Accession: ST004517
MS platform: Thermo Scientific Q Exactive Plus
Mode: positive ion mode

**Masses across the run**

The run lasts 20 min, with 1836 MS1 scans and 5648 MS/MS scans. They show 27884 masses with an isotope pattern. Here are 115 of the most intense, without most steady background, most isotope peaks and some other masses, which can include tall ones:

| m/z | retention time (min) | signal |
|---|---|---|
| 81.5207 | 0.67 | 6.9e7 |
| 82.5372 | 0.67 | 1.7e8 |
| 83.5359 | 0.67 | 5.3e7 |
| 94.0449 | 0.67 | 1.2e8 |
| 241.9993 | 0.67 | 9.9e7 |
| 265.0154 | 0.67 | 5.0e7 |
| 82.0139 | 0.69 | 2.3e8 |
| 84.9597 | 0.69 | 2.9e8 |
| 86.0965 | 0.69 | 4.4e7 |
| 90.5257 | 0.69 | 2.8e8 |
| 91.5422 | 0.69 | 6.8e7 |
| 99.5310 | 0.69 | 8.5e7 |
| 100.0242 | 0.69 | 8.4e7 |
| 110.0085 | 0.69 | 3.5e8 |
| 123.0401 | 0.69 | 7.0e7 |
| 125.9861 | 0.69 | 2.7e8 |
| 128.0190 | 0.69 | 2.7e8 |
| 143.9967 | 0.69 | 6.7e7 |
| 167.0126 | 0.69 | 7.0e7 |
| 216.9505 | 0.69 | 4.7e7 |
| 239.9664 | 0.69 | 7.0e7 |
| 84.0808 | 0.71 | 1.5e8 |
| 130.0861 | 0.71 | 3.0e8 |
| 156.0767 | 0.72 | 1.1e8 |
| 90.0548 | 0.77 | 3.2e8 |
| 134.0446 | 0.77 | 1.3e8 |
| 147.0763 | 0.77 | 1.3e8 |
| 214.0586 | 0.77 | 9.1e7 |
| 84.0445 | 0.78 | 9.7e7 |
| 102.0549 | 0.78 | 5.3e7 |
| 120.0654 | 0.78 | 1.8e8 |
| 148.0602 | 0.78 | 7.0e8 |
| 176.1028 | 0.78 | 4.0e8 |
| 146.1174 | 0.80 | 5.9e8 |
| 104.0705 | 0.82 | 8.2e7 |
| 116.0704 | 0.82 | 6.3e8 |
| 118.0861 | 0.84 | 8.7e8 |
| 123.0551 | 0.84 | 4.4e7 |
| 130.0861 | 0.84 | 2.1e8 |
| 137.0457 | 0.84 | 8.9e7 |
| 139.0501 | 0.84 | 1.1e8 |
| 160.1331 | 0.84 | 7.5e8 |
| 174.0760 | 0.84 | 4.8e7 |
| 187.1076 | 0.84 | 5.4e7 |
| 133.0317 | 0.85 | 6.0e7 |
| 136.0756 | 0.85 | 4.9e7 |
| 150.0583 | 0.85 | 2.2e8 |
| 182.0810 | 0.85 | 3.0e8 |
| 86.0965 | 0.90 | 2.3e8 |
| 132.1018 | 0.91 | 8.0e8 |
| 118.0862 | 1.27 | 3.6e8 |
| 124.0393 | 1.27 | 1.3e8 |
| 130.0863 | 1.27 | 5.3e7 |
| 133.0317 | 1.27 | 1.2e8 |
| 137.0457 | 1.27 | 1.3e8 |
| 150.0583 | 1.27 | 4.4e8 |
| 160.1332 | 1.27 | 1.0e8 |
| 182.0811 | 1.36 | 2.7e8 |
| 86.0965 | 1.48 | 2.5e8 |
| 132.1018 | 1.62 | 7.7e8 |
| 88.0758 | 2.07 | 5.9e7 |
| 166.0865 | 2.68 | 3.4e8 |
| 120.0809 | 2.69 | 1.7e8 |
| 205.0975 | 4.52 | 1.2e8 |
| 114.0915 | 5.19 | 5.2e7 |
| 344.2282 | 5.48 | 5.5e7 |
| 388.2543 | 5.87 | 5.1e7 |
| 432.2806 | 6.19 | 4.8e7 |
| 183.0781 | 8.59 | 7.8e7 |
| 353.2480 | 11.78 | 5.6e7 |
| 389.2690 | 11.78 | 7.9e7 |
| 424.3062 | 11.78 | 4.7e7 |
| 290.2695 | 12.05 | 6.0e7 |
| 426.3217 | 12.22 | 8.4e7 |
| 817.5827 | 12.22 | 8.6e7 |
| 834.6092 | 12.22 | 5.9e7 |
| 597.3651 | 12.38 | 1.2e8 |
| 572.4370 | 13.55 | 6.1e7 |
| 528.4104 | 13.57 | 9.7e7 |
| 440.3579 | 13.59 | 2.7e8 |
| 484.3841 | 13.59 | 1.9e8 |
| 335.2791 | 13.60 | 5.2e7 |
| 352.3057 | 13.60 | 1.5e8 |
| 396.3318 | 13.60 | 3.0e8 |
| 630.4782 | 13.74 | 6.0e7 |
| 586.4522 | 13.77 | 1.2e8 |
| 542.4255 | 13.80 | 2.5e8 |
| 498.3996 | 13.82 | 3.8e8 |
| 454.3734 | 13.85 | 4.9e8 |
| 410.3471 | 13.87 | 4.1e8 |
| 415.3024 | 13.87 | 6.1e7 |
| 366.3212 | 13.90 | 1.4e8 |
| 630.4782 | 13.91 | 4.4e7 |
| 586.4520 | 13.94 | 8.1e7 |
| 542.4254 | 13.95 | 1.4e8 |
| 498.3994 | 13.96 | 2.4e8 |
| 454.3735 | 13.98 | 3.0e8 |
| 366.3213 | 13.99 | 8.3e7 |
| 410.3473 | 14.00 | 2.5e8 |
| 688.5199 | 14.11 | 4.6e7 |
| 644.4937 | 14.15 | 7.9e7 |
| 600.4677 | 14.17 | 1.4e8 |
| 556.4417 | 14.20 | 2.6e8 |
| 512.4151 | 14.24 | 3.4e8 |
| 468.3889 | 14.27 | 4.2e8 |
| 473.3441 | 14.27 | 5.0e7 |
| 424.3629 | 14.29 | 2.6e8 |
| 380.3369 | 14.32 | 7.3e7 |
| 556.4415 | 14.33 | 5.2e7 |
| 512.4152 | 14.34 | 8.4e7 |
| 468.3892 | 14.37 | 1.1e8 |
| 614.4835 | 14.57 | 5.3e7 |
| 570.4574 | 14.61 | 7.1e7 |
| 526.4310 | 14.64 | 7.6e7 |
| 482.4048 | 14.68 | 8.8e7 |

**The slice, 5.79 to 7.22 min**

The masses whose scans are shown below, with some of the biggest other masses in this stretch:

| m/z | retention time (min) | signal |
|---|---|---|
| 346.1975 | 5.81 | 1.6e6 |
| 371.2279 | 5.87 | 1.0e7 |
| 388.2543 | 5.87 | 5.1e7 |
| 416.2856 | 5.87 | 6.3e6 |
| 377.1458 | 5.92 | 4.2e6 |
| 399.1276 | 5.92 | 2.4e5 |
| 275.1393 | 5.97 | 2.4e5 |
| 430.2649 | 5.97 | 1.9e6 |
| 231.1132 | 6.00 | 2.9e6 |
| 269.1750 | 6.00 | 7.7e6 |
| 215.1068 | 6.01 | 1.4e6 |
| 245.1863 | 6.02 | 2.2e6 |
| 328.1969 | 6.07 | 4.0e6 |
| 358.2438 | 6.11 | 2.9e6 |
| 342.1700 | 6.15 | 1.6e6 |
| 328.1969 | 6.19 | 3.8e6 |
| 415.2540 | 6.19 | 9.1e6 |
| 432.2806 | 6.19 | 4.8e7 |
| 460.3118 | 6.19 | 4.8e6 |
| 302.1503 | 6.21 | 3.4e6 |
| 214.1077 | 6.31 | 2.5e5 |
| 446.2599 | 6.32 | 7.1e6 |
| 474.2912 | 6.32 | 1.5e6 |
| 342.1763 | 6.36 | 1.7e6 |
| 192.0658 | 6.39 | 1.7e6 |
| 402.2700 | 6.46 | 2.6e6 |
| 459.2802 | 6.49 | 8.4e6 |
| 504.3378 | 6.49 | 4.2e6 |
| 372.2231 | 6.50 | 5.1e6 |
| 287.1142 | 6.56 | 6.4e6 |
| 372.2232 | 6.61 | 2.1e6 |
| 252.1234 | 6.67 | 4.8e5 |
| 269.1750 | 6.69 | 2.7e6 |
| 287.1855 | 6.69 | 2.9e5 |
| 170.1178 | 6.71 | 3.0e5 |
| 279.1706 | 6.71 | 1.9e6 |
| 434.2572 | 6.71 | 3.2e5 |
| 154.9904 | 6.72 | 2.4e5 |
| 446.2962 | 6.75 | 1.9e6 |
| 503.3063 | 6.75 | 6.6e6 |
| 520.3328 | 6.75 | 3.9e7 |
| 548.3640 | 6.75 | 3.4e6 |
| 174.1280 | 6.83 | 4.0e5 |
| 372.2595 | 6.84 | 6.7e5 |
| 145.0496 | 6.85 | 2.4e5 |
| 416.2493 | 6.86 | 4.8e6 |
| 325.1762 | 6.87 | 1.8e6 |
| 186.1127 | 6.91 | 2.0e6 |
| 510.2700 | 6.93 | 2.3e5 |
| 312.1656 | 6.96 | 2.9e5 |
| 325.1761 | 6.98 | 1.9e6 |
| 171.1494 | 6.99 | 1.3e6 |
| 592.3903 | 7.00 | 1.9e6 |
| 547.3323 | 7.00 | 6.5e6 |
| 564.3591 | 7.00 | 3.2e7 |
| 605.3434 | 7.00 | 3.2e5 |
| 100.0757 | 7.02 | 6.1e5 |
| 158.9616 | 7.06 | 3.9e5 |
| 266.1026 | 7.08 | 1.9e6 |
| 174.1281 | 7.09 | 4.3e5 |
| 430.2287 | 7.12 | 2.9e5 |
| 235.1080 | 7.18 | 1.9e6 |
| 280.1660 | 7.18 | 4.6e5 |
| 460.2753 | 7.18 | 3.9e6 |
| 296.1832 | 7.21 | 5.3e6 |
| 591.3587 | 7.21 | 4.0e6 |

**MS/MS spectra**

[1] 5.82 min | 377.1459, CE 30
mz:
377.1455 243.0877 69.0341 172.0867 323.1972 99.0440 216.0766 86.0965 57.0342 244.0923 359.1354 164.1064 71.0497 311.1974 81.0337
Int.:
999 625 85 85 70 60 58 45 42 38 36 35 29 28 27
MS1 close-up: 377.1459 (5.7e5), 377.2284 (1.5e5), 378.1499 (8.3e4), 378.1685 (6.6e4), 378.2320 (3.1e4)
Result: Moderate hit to Riboflavin, OC(C(O)CO)C(O)Cn1c2nc(=O)nc(O)c-2nc2cc(C)c(C)cc21; C17H20N4O6 as [M+H]+. The formula is firmer than the structure.
Peak formulas, by exact mass:
- 57.0342 C3H5O+
- 69.0341 C4H5O+
- 71.0497 C4H7O+
- 81.0337 C5H5O+
- 99.0440 C5H7O2+
- 172.0867 C10H10N3+
- 216.0766 C11H10N3O2+
- 243.0877 C12H11N4O2+
- 359.1354 C17H19N4O5+ loss of H2O
- 377.1455 precursor

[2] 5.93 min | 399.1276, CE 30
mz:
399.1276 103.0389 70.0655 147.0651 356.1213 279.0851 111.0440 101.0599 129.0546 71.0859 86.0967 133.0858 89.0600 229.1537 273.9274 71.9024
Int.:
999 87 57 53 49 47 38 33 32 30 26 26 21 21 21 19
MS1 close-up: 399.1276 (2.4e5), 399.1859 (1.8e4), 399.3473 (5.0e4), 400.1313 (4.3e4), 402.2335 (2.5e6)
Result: Elutes with scan 1, and the two masses fit one molecule, C17H20N4O6, as [M+H]+ there and [M+Na]+ here. Tentatively Riboflavin, Cc1cc2nc3c(=O)[nH]c(=O)nc-3n(CC(O)C(O)C(O)CO)c2cc1C (C17H20N4O6, [M+Na]+). This ion alone may not settle the call. (p = 0.69).
Peak formulas, by exact mass:
- 70.0655 C4H8N+
- 71.0859 C5H11+
- 86.0967 C5H12N+
- 89.0600 C4H9O2+
- 101.0599 C5H9O2+
- 103.0389 C4H7O3+
- 111.0440 C6H7O2+
- 129.0546 C6H9O3+
- 133.0858 C6H13O3+
- 356.1213 C16H19N3NaO5+ loss of HNCO
- 399.1276 precursor

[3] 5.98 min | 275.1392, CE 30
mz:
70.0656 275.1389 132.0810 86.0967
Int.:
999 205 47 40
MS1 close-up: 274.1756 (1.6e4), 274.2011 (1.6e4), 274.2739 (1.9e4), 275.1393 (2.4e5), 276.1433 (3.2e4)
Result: Likely formula C15H18N2O3 ([M+H]+, ion C15H19N2O3+). A better scan would help confirm this. (p = 0.90).
Peak formulas, by exact mass:
- 70.0656 C4H8N+
- 86.0967 C5H12N+
- 132.0810 C9H10N+
- 275.1389 precursor
Candidates for C15H18N2O3 [M+H]+, with the chance of each:
- O=C(O)C1Cc2ccccc2CN1C(=O)C1CCCN1 29%
- O=C(NC1(C(=O)O)Cc2ccccc2C1)C1CCCN1 (in silico) 5%
- O=C(O)C1c2ccccc2CCN1C(=O)C1CCCN1 3%
- something else 63%

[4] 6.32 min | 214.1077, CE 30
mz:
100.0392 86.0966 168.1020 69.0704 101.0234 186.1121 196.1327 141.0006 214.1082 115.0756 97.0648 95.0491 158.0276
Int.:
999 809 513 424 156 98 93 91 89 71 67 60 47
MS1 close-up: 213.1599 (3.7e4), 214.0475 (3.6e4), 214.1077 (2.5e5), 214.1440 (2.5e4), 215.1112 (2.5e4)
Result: [M+H-H2O]+ of C10H17NO5; probably 2-(3-carboxypropanoylamino)-3-methylpentanoic acid, CCC(C)C(NC(=O)CCC(=O)O)C(=O)O or a near isomer. (p = 0.84).
Peak formulas, by exact mass:
- 69.0704 C5H9+
- 86.0966 C5H12N+
- 95.0491 C6H7O+
- 97.0648 C6H9O+
- 100.0392 C4H6NO2+
- 101.0234 C4H5O3+
- 115.0756 C6H11O2+ loss of C4H5NO2
- 168.1020 C9H14NO2+ loss of CH2O2
- 186.1121 C9H16NO3+ loss of CO
- 214.1082 precursor

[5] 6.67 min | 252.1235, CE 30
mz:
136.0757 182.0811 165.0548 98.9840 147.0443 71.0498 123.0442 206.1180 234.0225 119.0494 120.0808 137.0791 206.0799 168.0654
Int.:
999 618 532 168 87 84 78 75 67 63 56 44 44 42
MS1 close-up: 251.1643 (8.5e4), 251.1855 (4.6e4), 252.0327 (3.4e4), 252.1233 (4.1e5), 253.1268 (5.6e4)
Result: [M+H]+, C13H17NO4, CCCC(=O)NC(Cc1ccc(O)cc1)C(=O)O, Tyr-C4:0 [level 2] Isomers are not excluded.
Peak formulas, by exact mass:
- 71.0498 C4H7O+
- 119.0494 C8H7O+
- 120.0808 C8H10N+ phenylalanine immonium
- 123.0442 C7H7O2+
- 136.0757 C8H10NO+ tyrosine immonium
- 147.0443 C9H7O2+
- 165.0548 C9H9O3+ loss of C4H9NO
- 182.0811 C9H12NO3+ loss of C4H6O
- 206.1180 C12H16NO2+ loss of CH2O2

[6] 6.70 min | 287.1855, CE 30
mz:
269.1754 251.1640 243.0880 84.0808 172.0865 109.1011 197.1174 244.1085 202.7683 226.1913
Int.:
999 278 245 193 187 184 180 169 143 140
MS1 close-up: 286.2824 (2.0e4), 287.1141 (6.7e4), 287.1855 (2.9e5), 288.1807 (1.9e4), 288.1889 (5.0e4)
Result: Losses from the precursor: H2O to 269.1754, 2 H2O to 251.1640. By mass alone: 172.0865 C10H10N3+, 109.1011 C8H13+, 84.0808 C5H10N+.

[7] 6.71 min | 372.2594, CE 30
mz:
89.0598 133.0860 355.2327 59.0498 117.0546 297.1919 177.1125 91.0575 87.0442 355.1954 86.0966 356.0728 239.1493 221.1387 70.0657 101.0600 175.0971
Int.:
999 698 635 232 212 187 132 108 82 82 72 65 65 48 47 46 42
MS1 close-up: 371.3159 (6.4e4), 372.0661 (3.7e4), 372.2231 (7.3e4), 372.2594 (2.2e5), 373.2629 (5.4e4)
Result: Likely formula C16H34O8 ([M+NH4]+, ion C16H38NO8+). A better scan would help confirm this. (p = 0.93).
Peak formulas, by exact mass:
- 59.0498 C3H7O+
- 87.0442 C4H7O2+
- 89.0598 C4H9O2+
- 101.0600 C5H9O2+
- 117.0546 C5H9O3+
- 133.0860 C6H13O3+
- 175.0971 C8H15O4+
- 177.1125 C8H17O4+
- 239.1493 C10H23O6+
- 297.1919 C13H29O7+ loss of C3H9NO
- 355.2327 C16H35O8+ loss of NH3
Candidates for C16H34O8 [M+NH4]+, with the chance of each:
- COCCOCCOCCOCCOCCOCCOCCOC 7%
- CC(O)COC(C)COCCOCCOCCOCCOCCO (in silico) 5%
- OCCCOCCOCCOCCOCCOCCOCCCO 3%
- something else 85%

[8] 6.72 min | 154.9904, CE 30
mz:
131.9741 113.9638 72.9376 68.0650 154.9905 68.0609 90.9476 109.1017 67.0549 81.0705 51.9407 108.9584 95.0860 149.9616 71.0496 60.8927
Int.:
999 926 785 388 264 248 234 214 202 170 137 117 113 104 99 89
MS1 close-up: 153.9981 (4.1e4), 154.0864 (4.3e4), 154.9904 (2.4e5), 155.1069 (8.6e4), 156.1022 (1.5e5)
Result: Likely inorganic or metal-containing ion. (p = 0.80)

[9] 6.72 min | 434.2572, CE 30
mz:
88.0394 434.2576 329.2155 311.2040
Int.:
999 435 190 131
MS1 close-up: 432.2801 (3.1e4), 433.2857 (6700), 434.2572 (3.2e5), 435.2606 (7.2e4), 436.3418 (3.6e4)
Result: Ranked ion formulas (unconfirmed): C21H40NO6S+, score 0.88. Assuming C21H40NO6S+: fragments: 329.2155 C18H33O3S+, 311.2040 C18H31O2S+, 88.0394 C3H6NO2+.

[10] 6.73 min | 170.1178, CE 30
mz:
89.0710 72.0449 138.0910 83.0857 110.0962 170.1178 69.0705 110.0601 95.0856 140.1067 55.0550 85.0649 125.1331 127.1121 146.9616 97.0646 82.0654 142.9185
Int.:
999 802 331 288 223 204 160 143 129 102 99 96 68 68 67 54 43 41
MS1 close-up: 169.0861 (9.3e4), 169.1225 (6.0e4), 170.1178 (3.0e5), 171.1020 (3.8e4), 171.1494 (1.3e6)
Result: Best ion formula, uncertain: C9H16NO2+. (p = 0.50).
Peak formulas, by exact mass:
- 55.0550 C4H7+
- 69.0705 C5H9+
- 72.0449 C3H6NO+ loss of C6H10O
- 82.0654 C5H8N+ loss of C4H8O2
- 83.0857 C6H11+ loss of C3H5NO2
- 85.0649 C5H9O+ loss of C4H7NO
- 95.0856 C7H11+ loss of C2H5NO2
- 97.0646 C6H9O+ loss of C3H7NO
- 110.0601 C6H8NO+ loss of C3H8O
- 110.0962 C7H12N+ loss of C2H4O2
- 127.1121 C8H15O+ loss of HNCO
- 138.0910 C8H12NO+ loss of CH4O
- 140.1067 C8H14NO+ loss of CH2O
- 170.1178 precursor

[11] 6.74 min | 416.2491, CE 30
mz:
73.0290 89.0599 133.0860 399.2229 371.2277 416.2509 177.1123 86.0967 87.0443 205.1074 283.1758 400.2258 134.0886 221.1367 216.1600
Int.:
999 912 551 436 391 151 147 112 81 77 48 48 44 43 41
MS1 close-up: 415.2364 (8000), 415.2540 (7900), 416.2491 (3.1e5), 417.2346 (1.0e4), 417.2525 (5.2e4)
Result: Likely formula C17H34O10 ([M+NH4]+, ion C17H38NO10+). (p = 0.87).
Peak formulas, by exact mass:
- 73.0290 C3H5O2+
- 87.0443 C4H7O2+
- 89.0599 C4H9O2+
- 133.0860 C6H13O3+
- 177.1123 C8H17O4+
- 205.1074 C9H17O5+
- 216.1600 C11H22NO3+
- 283.1758 C12H27O7+
- 371.2277 C16H35O9+ loss of CH3NO
- 399.2229 C17H35O10+ loss of NH3
- 416.2509 precursor
Candidates for C17H34O10 [M+NH4]+, with the chance of each:
- O=COCCOCCOCCOCCOCCOCCOCCOCCO (in silico) 21%
- something else 79%

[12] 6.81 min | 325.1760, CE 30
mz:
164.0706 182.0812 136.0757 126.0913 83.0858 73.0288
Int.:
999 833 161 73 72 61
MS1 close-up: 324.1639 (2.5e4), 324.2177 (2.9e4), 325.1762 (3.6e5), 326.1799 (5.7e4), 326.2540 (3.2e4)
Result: Best ion formula, uncertain: C16H25N2O5+. The call may need more than this one scan. (p = 0.72).
Peak formulas, by exact mass:
- 73.0288 C3H5O2+
- 83.0858 C6H11+
- 126.0913 C7H12NO+
- 136.0757 C8H10NO+
- 164.0706 C9H10NO2+
- 182.0812 C9H12NO3+

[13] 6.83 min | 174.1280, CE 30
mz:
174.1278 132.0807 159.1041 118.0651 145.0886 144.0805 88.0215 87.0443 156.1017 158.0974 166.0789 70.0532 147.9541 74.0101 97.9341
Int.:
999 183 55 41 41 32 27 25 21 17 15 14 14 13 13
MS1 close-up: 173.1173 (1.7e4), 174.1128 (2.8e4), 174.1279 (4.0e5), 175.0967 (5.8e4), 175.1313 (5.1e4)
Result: Tentatively 2,2,4-Trimethyl-1,2-dihydroquinoline, CC1=CC(C)(C)Nc2ccccc21 (C12H15N, [M+H]+). (p = 0.64). Likely class: Quinolines and derivatives.
Peak formulas, by exact mass:
- 118.0651 C8H8N+ loss of C4H8
- 132.0807 C9H10N+ loss of C3H6
- 144.0805 C10H10N+ loss of C2H6
- 145.0886 C10H11N+•
- 158.0974 C11H12N+ loss of CH4
- 159.1041 C11H13N+•
- 174.1278 precursor
Candidates for C12H15N [M+H]+, with the chance of each:
- 2,2,4-Trimethyl-1,2-dihydroquinoline, CC1=CC(C)(C)Nc2ccccc21 64%
- something else 36%

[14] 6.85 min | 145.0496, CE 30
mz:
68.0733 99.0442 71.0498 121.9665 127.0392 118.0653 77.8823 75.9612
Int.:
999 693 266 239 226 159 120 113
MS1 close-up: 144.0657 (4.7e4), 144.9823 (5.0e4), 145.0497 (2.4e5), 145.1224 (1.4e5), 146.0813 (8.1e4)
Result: Ion formula C6H9O4+; adduct and structure open. A better scan would help confirm this. Much of the strong signal is not assigned to this ion. The spectrum may be mixed.

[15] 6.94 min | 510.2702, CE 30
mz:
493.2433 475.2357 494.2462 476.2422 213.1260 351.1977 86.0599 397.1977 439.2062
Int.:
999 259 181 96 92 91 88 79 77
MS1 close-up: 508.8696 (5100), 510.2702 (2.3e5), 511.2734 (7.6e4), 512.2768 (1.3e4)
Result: Losses from the precursor: NH3 to 493.2433. By mass alone: 86.0599 C4H8NO+.

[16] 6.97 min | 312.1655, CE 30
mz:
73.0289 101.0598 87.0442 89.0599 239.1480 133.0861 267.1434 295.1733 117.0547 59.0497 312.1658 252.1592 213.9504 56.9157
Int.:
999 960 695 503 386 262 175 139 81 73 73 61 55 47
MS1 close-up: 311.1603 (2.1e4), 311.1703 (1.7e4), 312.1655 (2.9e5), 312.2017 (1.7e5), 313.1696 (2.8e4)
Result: Ion formula C12H26NO8+; adduct and structure open. A better scan would help confirm this. (p = 0.95).
Peak formulas, by exact mass:
- 59.0497 C3H7O+
- 73.0289 C3H5O2+
- 87.0442 C4H7O2+
- 89.0599 C4H9O2+
- 101.0598 C5H9O2+
- 117.0547 C5H9O3+
- 133.0861 C6H13O3+
- 267.1434 C11H23O7+ loss of CH3NO
- 312.1658 precursor

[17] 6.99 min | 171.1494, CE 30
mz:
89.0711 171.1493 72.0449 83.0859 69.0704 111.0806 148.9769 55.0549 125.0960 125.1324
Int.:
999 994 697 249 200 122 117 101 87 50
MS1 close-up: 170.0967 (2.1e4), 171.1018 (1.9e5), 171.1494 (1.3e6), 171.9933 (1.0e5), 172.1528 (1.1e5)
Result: [M+H]+ of C9H18N2O; a weak lead is 3-Cyclohexyl-1,1-dimethylurea, CN(C)C(=O)NC1CCCCC1 or something close to it. (p = 0.56).
Peak formulas, by exact mass:
- 55.0549 C4H7+
- 69.0704 C5H9+
- 72.0449 C3H6NO+ loss of C6H13N
- 83.0859 C6H11+ loss of C3H8N2O
- 89.0711 C3H9N2O+ loss of C6H10
- 111.0806 C7H11O+ loss of C2H8N2
- 125.0960 C8H13O+ loss of CH6N2
- 171.1493 precursor
Candidates for C9H18N2O [M+H]+, with the chance of each:
- 3-Cyclohexyl-1,1-dimethylurea, CN(C)C(=O)NC1CCCCC1 30%
- something else 70%

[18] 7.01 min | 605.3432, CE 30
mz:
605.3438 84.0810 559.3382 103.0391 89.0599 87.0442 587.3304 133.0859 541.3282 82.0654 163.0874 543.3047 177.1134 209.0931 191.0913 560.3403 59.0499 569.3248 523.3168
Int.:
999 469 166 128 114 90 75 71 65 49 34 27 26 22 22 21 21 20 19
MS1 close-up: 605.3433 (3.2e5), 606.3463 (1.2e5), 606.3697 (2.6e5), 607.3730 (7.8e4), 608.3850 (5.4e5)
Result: Best ion formula, uncertain: C32H49N2O9+. (p = 0.51).
Peak formulas, by exact mass:
- 59.0499 C3H7O+
- 82.0654 C5H8N+
- 84.0810 C5H10N+
- 87.0442 C4H7O2+
- 103.0391 C4H7O3+
- 163.0874 C9H11N2O+
- 191.0913 C8H15O5+
- 209.0931 C10H13N2O3+
- 523.3168 C31H43N2O5+
- 541.3282 C31H45N2O6+ loss of CH2O2 + H2O
- 543.3047 C30H43N2O7+ loss of C2H6O2
- 559.3382 C31H47N2O7+ loss of CH2O2
- 569.3248 C32H45N2O7+ loss of 2 H2O
- 605.3438 precursor

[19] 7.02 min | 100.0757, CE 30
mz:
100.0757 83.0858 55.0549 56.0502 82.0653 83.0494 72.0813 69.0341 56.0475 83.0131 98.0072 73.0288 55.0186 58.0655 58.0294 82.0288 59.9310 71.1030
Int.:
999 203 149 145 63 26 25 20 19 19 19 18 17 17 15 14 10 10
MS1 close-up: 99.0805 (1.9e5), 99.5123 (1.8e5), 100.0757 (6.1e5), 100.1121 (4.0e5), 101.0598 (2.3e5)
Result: Ion formula C5H10NO+; adduct and structure open. Possibly formed in the source. (p = 1.00) The spectrum may be mixed.
Peak formulas, by exact mass:
- 55.0186 C3H3O+ loss of C2H7N
- 55.0549 C4H7+ loss of CH3NO
- 56.0502 C3H6N+ loss of C2H4O
- 58.0294 C2H4NO+ loss of C3H6
- 58.0655 C3H8N+ loss of C2H2O
- 69.0341 C4H5O+ loss of CH5N
- 72.0813 C4H10N+ loss of CO
- 82.0653 C5H8N+ loss of H2O
- 83.0494 C5H7O+ loss of NH3
- 100.0757 precursor

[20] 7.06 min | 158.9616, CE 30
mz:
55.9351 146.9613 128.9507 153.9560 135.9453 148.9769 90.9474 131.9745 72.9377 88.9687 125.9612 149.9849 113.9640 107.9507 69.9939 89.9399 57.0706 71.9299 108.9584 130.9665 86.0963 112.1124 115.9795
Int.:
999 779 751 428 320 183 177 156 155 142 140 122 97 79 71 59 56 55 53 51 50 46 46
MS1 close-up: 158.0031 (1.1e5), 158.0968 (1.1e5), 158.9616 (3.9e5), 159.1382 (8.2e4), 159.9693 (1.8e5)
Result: Likely salt cluster ion. (p = 0.80)

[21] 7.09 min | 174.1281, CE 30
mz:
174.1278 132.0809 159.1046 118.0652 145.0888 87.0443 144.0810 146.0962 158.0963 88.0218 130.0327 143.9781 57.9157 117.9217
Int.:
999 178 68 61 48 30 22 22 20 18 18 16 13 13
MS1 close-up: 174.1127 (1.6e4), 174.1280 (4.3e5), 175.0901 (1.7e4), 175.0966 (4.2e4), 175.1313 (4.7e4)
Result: Tentatively 2,2,4-Trimethyl-1,2-dihydroquinoline, CC1=CC(C)(C)Nc2ccccc21 (C12H15N, [M+H]+). (p = 0.65).
Peak formulas, by exact mass:
- 118.0652 C8H8N+ loss of C4H8
- 132.0809 C9H10N+ loss of C3H6
- 144.0810 C10H10N+ loss of C2H6
- 145.0888 C10H11N+•
- 146.0962 C10H12N+ loss of C2H4
- 158.0963 C11H12N+ loss of CH4
- 159.1046 C11H13N+•
- 174.1278 precursor
Candidates for C12H15N [M+H]+, with the chance of each:
- 2,2,4-Trimethyl-1,2-dihydroquinoline, CC1=CC(C)(C)Nc2ccccc21 65%
- something else 35%

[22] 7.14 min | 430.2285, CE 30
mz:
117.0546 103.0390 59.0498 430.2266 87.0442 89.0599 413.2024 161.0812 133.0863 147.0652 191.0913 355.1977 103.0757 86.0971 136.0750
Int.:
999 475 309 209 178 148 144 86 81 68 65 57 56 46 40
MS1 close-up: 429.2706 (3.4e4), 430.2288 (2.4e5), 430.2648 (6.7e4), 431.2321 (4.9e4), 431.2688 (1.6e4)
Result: [M+NH4]+ of C17H32O11, probably COC(=O)COCCOCCOCCOCCOCCOCCOCC(=O)O. (p = 0.72). Likely class: Carboxylic acids and derivatives.
Peak formulas, by exact mass:
- 59.0498 C3H7O+
- 87.0442 C4H7O2+
- 89.0599 C4H9O2+
- 103.0390 C4H7O3+
- 103.0757 C5H11O2+
- 117.0546 C5H9O3+
- 133.0863 C6H13O3+
- 147.0652 C6H11O4+
- 161.0812 C7H13O4+
- 191.0913 C8H15O5+
- 355.1977 C15H31O9+ loss of C2H5NO2
- 413.2024 C17H33O11+ loss of NH3
- 430.2266 precursor
Candidates for C17H32O11 [M+NH4]+, with the chance of each:
- COC(=O)COCCOCCOCCOCCOCCOCCOCC(=O)O 72%
- something else 28%

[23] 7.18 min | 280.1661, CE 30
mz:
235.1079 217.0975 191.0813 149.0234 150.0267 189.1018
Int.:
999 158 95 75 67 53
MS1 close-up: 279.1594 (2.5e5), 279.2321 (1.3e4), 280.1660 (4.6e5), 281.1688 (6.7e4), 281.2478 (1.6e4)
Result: Best ion formula, uncertain: C14H22N3O3+. (p = 0.86).
Peak formulas, by exact mass:
- 149.0234 C8H5O3+
- 189.1018 C11H13N2O+ loss of C3H9NO2
- 191.0813 C10H11N2O2+ loss of C4H11NO
- 217.0975 C12H13N2O2+
- 235.1079 C12H15N2O3+ loss of C2H7N

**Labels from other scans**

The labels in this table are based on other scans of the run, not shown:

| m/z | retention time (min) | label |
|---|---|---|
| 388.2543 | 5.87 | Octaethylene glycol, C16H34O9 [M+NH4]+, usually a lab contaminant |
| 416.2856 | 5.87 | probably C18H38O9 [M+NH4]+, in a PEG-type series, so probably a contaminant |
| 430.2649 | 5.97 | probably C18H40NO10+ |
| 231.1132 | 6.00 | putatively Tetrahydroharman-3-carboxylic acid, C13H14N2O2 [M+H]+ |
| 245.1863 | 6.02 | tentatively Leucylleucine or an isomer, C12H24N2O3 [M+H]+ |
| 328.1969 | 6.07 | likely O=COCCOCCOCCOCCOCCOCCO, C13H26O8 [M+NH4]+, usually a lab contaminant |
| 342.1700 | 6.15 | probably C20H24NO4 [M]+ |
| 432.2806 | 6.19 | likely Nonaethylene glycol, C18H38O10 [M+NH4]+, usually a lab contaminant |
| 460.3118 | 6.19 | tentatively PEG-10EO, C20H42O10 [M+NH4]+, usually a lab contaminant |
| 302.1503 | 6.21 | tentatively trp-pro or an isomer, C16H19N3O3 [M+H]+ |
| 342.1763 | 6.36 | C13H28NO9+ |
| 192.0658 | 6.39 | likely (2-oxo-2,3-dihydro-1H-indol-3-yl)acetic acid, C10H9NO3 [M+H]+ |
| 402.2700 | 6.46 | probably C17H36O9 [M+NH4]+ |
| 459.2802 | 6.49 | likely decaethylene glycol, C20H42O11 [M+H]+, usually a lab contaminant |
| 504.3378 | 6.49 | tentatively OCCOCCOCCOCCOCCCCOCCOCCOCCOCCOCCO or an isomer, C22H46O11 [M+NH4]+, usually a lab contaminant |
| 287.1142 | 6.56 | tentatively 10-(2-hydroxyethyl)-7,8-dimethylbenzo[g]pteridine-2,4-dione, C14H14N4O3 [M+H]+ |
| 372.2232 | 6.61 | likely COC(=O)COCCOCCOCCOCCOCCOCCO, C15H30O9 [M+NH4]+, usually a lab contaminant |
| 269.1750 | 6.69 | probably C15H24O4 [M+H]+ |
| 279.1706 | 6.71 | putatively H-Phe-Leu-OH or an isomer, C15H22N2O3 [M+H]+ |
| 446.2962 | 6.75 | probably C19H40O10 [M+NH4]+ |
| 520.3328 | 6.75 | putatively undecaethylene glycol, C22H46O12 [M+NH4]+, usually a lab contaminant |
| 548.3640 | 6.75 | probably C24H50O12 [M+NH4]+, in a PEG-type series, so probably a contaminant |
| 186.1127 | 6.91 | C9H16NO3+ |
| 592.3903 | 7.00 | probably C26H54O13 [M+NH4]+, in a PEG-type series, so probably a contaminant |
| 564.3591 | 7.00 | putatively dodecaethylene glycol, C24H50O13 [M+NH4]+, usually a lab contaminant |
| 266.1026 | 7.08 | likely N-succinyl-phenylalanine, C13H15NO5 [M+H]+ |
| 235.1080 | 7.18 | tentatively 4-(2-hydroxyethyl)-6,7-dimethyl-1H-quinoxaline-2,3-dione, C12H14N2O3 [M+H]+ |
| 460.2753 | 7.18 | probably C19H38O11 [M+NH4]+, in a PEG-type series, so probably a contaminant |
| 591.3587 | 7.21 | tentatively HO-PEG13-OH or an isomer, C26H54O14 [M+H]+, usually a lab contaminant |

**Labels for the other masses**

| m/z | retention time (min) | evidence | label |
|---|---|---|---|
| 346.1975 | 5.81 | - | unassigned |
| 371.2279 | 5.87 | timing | probably [M+H]+ of the molecule that gives 388.2543 (Octaethylene glycol), usually a lab contaminant |
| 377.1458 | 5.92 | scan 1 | tentatively Riboflavin or an isomer, C17H20N4O6 [M+H]+ |
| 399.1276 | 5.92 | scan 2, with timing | probably [M+Na]+ of the molecule that gives 377.1458 (tentatively Riboflavin or an isomer) |
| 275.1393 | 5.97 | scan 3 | probably C15H18N2O3 [M+H]+ |
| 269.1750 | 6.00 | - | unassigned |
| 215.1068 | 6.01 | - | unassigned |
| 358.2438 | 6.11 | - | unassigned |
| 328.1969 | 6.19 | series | probably an ethoxylated polymer, one of a series with steps of C2H4O |
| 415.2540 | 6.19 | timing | probably [M+H]+ of the molecule that gives 432.2806 (likely Nonaethylene glycol), usually a lab contaminant |
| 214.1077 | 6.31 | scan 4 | likely 2-(3-carboxypropanoylamino)-3-methylpentanoic acid or an isomer, C10H17NO5 [M+H-H2O]+ |
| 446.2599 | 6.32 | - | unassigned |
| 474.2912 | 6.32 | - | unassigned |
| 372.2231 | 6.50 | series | probably an ethoxylated polymer, one of a series with steps of C2H4O |
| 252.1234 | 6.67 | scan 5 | putatively Tyr-C4:0, C13H17NO4 [M+H]+ |
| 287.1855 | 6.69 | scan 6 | unassigned |
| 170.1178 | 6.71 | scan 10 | tentatively C9H16NO2+ |
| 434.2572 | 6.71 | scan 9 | unassigned |
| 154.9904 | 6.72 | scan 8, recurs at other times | probably an inorganic or metal-containing ion (perhaps background, or a peak's tail) |
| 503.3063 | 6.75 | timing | probably [M+H]+ of the molecule that gives 520.3328 (putatively undecaethylene glycol), usually a lab contaminant |
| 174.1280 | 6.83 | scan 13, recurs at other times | tentatively 2,2,4-Trimethyl-1,2-dihydroquinoline, C12H15N [M+H]+, usually a lab contaminant (perhaps background, or a peak's tail) |
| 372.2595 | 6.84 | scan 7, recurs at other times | probably C16H34O8 [M+NH4]+ (perhaps background, or a peak's tail) |
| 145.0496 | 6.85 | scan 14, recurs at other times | probably C6H9O4+ (the spectrum may be mixed) (perhaps background, or a peak's tail) |
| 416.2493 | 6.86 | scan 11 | probably C17H34O10 [M+NH4]+, in a PEG-type series, so probably a contaminant |
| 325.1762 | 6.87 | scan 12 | tentatively C16H25N2O5+ |
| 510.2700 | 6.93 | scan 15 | unassigned |
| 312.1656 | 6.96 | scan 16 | probably C12H26NO8+ |
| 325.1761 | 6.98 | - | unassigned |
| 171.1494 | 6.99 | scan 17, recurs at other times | tentatively 3-Cyclohexyl-1,1-dimethylurea or an isomer, C9H18N2O [M+H]+ (perhaps background, or a peak's tail) |
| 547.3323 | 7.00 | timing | probably [M+H]+ of the molecule that gives 564.3591 (putatively dodecaethylene glycol), usually a lab contaminant |
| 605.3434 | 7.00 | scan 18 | tentatively C32H49N2O9+ |
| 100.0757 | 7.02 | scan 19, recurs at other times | C5H10NO+ (the spectrum may be mixed) (perhaps background, or a peak's tail) |
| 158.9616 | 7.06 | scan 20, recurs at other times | probably a salt cluster ion (perhaps background, or a peak's tail) |
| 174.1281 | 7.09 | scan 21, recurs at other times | tentatively 2,2,4-Trimethyl-1,2-dihydroquinoline, C12H15N [M+H]+, usually a lab contaminant (perhaps background, or a peak's tail) |
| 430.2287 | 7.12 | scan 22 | likely COC(=O)COCCOCCOCCOCCOCCOCCOCC(=O)O, C17H32O11 [M+NH4]+, usually a lab contaminant |
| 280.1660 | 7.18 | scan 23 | tentatively C14H22N3O3+ |
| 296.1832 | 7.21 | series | probably an ethoxylated polymer, one of a series with steps of C2H4O |

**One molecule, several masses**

- At 5.87 min, 2 masses probably come from one molecule, Octaethylene glycol (C16H34O9), usually a lab contaminant: 388.2543 [M+NH4]+ and 371.2279 [M+H]+.
- At 5.92 min, 2 masses probably come from one molecule, tentatively Riboflavin or an isomer (C17H20N4O6): 377.1458 [M+H]+ and 399.1276 [M+Na]+.
- At 6.19 min, 2 masses probably come from one molecule, likely Nonaethylene glycol (C18H38O10), usually a lab contaminant: 432.2806 [M+NH4]+ and 415.2540 [M+H]+.
- At 6.75 min, 2 masses probably come from one molecule, putatively undecaethylene glycol (C22H46O12), usually a lab contaminant: 520.3328 [M+NH4]+ and 503.3063 [M+H]+.
- At 7.00 min, 2 masses probably come from one molecule, putatively dodecaethylene glycol (C24H50O13), usually a lab contaminant: 564.3591 [M+NH4]+ and 547.3323 [M+H]+.